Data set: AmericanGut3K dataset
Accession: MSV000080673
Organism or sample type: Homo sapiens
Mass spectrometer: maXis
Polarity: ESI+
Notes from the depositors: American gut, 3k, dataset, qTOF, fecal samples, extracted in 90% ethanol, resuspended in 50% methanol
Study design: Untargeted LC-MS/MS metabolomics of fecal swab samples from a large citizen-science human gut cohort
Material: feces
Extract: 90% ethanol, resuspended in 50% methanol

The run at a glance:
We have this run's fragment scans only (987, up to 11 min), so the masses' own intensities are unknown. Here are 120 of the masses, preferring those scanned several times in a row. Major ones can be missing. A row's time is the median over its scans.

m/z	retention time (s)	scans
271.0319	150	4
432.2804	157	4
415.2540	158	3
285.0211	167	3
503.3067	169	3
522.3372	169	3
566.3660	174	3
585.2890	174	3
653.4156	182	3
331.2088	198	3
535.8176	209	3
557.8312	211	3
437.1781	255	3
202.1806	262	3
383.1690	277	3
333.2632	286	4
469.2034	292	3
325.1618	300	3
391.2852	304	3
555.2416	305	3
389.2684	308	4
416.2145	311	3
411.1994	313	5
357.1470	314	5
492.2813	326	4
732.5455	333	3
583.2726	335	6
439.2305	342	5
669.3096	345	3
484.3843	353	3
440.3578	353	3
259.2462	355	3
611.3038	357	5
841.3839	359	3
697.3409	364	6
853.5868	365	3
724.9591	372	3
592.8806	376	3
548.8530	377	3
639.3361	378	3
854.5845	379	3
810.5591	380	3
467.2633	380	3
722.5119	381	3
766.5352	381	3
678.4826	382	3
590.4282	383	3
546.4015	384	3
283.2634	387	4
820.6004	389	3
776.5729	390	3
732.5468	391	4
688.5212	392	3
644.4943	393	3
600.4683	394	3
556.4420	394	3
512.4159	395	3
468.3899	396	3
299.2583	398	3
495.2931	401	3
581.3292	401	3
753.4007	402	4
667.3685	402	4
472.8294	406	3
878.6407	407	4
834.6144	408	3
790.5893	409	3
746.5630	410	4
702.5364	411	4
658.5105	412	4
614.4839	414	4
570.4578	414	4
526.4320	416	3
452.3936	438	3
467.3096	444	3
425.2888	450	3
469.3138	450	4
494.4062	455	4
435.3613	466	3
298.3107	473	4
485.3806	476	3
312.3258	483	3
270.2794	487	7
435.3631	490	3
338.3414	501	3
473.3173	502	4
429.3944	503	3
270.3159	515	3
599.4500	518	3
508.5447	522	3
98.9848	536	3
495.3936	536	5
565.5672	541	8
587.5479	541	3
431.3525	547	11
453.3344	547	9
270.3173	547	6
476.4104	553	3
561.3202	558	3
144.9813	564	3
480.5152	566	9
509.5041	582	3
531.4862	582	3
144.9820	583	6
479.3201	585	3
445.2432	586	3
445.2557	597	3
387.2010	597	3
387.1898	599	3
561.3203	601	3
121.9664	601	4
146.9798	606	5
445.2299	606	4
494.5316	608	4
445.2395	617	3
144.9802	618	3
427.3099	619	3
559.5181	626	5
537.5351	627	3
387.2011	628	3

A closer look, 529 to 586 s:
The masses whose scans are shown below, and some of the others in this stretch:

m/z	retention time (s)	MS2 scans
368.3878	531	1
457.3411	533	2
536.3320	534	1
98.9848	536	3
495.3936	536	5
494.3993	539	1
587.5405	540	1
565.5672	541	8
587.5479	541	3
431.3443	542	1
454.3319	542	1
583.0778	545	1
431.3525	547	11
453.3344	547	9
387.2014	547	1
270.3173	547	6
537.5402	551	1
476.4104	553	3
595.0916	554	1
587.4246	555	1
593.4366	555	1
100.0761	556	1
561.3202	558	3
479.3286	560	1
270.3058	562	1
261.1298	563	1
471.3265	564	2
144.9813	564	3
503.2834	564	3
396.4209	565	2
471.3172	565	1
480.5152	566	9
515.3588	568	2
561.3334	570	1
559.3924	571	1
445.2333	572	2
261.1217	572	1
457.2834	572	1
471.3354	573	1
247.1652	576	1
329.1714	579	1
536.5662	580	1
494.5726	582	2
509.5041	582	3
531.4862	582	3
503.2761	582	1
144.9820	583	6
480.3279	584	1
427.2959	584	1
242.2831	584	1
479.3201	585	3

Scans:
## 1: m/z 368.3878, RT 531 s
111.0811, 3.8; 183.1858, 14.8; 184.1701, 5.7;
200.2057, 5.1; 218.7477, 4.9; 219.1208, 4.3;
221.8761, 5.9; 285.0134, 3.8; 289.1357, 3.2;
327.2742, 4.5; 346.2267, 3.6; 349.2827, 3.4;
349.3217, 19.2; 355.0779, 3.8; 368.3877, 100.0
Best ion formula, uncertain: C24H50NO+. A better scan would help confirm this.

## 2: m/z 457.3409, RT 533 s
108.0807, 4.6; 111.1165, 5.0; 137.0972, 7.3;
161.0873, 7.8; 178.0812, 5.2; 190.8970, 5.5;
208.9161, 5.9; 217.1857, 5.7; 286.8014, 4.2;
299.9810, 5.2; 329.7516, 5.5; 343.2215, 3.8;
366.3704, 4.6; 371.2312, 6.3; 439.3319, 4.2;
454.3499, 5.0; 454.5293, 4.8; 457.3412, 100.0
Best ion formula, uncertain: C28H45N2O3+. A better scan would help confirm this.

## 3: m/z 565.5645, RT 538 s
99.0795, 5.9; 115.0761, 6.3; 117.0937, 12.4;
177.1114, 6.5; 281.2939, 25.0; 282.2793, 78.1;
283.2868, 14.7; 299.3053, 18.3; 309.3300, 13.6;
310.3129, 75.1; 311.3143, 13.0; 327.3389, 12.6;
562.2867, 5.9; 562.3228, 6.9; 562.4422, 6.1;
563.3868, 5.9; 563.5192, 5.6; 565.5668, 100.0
[M+H]+ of C36H72N2O2; probably N-[2-(hexadecanoylamino)ethyl]octadecanamide, CCCCCCCCCCCCCCCCCC(=O)NCCNC(=O)CCCCCCCCCCCCCCC or a near isomer. (p = 0.74). Class: Fatty Acyls. A better scan would help confirm this.
Annotated peaks: 99.0795 C6H11O+; 115.0761 C6H11O2+; 281.2939 C18H37N2+; 282.2793 C18H36NO+; 299.3053 C18H39N2O+; 565.5668 C36H73N2O2+ (precursor)

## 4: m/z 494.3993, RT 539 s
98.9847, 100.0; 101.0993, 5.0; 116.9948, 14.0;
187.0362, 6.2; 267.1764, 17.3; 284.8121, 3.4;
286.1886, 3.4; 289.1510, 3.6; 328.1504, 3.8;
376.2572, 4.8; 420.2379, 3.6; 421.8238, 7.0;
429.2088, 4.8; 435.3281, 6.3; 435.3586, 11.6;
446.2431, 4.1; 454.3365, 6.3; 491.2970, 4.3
Best ion formula, uncertain: C26H57NO5P+. A better scan would help confirm this. (p = 0.72).
Annotated peaks: 98.9847 H4O4P+; 435.3586 C24H52O4P+ (C2H5NO lost)

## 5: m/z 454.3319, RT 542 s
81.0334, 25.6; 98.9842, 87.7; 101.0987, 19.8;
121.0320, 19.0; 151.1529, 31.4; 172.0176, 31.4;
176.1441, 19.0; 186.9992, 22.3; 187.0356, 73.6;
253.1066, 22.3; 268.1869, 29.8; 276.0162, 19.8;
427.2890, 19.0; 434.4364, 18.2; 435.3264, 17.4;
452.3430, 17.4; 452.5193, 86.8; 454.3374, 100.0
Best ion formula, uncertain: C29H44NO3+.

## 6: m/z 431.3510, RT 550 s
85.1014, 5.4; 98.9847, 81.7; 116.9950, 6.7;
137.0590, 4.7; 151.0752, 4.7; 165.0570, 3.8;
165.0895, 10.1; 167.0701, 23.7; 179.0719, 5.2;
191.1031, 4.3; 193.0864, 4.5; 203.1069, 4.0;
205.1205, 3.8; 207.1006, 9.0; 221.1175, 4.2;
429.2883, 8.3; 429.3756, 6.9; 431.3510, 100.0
Best ion formula, uncertain: C28H47O3+. A better scan would help confirm this.

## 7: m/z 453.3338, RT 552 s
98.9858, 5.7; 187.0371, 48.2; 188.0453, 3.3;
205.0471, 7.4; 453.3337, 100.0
Composition C30H45O3+; not identified further. A better scan would help confirm this.

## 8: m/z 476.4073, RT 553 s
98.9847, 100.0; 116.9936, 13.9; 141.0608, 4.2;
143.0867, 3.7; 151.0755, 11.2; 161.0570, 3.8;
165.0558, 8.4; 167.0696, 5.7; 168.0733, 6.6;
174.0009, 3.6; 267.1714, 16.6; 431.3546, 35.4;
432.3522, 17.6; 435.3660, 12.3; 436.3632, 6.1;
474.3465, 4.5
Best ion formula, uncertain: C30H54NO3+. A better scan would help confirm this. Some main peaks are unassigned, so the spectrum may be mixed.

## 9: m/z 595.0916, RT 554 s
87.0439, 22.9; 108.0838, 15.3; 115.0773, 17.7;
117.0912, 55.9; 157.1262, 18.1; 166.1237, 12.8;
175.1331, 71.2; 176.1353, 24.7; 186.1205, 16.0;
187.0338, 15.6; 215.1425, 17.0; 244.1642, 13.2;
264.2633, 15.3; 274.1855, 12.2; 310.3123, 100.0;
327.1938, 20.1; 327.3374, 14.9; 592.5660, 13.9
Low-mass fragments fit 117.0912 C6H13O2+, 87.0439 C4H7O2+. No confident formula. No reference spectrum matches.

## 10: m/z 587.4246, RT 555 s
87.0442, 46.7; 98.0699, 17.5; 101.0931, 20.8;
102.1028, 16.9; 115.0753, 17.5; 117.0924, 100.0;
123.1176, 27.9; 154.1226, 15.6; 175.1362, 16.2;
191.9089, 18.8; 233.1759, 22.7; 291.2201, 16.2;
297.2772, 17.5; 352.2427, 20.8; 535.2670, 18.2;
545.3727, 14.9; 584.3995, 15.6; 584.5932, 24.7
Low-mass fragments fit 154.1226 C9H16NO+, 123.1176 C9H15+, 102.1028 C4H12N3+, 87.0442 C4H7O2+. No confident formula. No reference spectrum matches.

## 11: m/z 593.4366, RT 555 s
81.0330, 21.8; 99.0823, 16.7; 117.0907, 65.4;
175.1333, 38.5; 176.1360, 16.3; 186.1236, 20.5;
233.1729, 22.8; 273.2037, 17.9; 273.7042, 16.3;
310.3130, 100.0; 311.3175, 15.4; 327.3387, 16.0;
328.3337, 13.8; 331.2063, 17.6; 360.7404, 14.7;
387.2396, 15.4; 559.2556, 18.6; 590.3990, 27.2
Best ion formula, uncertain: C30H61N2O9+. A better scan would help confirm this.

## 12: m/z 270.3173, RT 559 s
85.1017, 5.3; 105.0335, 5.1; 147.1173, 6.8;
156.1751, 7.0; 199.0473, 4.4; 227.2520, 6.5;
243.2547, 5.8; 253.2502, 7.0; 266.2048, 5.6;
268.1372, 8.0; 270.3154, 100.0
Best ion formula, uncertain: C18H40N+. A better scan would help confirm this.

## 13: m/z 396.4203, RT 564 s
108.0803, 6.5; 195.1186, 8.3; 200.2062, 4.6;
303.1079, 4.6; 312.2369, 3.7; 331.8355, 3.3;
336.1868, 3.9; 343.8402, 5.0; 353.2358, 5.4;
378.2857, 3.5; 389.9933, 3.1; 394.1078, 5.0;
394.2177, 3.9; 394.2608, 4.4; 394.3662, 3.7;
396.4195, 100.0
Best ion formula, uncertain: C26H54NO+. A better scan would help confirm this.

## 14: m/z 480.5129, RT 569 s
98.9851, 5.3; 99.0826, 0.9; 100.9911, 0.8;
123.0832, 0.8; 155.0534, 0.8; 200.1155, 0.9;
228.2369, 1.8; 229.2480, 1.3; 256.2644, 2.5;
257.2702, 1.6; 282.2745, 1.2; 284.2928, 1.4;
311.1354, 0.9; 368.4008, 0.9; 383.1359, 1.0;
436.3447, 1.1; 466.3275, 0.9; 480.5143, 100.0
Best ion formula, uncertain: C32H66NO+.

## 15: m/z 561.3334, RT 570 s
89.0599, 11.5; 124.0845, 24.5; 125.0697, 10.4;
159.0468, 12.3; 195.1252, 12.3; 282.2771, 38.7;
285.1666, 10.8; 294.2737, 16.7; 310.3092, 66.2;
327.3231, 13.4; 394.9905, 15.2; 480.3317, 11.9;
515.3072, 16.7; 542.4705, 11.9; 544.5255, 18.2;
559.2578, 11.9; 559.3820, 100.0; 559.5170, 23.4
Low-mass fragments fit 89.0599 C4H9O2+. No confident formula. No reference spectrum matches.

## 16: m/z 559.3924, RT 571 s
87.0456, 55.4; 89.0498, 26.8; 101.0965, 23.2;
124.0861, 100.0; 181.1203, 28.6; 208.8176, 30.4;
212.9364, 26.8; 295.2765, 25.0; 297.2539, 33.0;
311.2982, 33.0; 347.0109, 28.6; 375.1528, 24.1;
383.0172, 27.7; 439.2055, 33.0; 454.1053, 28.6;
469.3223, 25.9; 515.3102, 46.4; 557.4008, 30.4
Low-mass fragments fit 124.0861 C6H10N3+, 101.0965 C6H13O+. No confident formula. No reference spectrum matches.

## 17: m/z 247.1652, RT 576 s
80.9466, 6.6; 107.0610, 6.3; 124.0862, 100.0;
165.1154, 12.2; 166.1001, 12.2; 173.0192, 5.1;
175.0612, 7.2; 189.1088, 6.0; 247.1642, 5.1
Best ion formula, uncertain: C12H19N6+. A better scan would help confirm this. (p = 0.85).
Annotated peaks: 107.0610 C6H7N2+; 124.0862 C6H10N3+; 247.1642 C12H19N6+ (precursor)

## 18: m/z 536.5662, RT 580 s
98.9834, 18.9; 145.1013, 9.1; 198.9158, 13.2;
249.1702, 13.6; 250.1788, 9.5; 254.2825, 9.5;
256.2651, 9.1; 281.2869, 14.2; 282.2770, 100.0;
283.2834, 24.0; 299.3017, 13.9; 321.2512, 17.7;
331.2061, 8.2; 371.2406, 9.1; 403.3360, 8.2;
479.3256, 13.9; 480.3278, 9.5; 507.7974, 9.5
Low-mass fragments fit 145.1013 C11H13+. No confident formula. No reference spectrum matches.

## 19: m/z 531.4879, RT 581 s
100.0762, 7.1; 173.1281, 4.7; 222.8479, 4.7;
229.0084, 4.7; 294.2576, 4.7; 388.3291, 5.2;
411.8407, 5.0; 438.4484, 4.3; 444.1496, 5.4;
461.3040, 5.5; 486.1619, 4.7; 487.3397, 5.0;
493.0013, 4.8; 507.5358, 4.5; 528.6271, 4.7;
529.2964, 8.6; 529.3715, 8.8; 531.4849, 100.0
Best ion formula, uncertain: C32H64N2NaO2+. This ion alone may not settle the call.

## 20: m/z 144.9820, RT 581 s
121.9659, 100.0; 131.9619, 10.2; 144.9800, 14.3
Likely inorganic or metal-containing ion. (p = 0.80)

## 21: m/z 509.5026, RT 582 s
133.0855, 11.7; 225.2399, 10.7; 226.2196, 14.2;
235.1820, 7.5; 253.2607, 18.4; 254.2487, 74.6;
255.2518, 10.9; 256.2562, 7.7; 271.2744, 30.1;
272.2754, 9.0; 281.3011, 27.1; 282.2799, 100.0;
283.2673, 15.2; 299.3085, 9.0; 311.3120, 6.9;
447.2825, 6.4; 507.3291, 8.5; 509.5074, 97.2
Tentative formulas, best first: C32H65N2O2+, score 0.13. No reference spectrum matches.

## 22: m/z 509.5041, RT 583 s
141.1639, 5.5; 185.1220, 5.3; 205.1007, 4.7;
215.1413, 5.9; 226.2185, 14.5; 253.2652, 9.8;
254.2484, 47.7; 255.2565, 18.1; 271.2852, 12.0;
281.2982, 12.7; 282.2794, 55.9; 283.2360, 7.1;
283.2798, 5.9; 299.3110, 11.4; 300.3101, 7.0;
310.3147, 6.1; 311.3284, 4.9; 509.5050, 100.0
C32H65N2O2+; most likely C32H64N2O2 as [M+H]+. No structure assigned. (p = 0.90). Class: Fatty Acyls.
Annotated peaks: 141.1639 C10H21+; 254.2484 C16H32NO+; 282.2794 C18H36NO+; 283.2360 C16H31N2O2+; 311.3284 C21H43O+; 509.5050 C32H65N2O2+ (precursor)
Candidates for C32H64N2O2 [M+H]+, with the chance of each: N-[2-(tetradecanoylamino)ethyl]hexadecanamide, CCCCCCCCCCCCCCCC(=O)NCCNC(=O)CCCCCCCCCCCCC 0.50; other 0.50

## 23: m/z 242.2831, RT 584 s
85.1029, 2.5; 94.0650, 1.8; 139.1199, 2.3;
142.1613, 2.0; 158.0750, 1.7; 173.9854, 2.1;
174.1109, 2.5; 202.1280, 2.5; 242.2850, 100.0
Composition C16H36N+; not identified further. A better scan would help confirm this.

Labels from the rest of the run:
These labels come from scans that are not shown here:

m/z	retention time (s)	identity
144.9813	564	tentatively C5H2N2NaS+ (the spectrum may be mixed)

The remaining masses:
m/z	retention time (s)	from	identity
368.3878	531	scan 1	tentatively C24H50NO+
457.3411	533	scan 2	tentatively C28H45N2O3+
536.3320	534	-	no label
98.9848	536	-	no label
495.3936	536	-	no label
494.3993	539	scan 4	tentatively C26H57NO5P+
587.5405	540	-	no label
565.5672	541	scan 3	likely N-[2-(hexadecanoylamino)ethyl]octadecanamide or an isomer, C36H72N2O2 [M+H]+, usually a lab contaminant
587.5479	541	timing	probably [M+Na]+ of the molecule that gives 565.5672 (likely N-[2-(hexadecanoylamino)ethyl]octadecanamide or an isomer), usually a lab contaminant
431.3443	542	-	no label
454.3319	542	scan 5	tentatively C29H44NO3+
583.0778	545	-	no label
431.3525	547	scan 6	tentatively C28H47O3+
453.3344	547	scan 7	probably C30H45O3+
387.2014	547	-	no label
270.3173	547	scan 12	tentatively C18H40N+
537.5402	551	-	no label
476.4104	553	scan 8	tentatively C30H54NO3+ (the spectrum may be mixed)
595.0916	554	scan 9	no label
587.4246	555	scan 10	no label
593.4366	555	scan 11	tentatively C30H61N2O9+
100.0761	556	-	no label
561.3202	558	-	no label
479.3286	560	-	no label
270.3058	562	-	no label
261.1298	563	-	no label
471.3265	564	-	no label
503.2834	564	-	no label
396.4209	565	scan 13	tentatively C26H54NO+
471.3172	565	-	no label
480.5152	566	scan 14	tentatively C32H66NO+
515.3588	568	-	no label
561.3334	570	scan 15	no label
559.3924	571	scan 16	no label
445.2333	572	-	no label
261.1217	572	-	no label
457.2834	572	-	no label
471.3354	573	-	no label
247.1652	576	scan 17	tentatively C12H19N6+
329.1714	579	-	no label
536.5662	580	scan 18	no label
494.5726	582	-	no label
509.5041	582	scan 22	probably C32H64N2O2 [M+H]+
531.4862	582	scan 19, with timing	probably [M+Na]+ of the molecule that gives 509.5041 (C32H64N2O2)
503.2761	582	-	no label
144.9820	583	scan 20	probably an inorganic or metal-containing ion
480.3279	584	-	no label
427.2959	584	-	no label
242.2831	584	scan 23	probably C16H36N+
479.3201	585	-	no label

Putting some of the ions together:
- At 541 s, 2 masses probably come from one molecule, likely N-[2-(hexadecanoylamino)ethyl]octadecanamide or an isomer (C36H72N2O2), usually a lab contaminant: 565.5672 [M+H]+ and 587.5479 [M+Na]+.
- At 582 s, 2 masses probably come from one molecule, C32H64N2O2: 509.5041 [M+H]+ and 531.4862 [M+Na]+.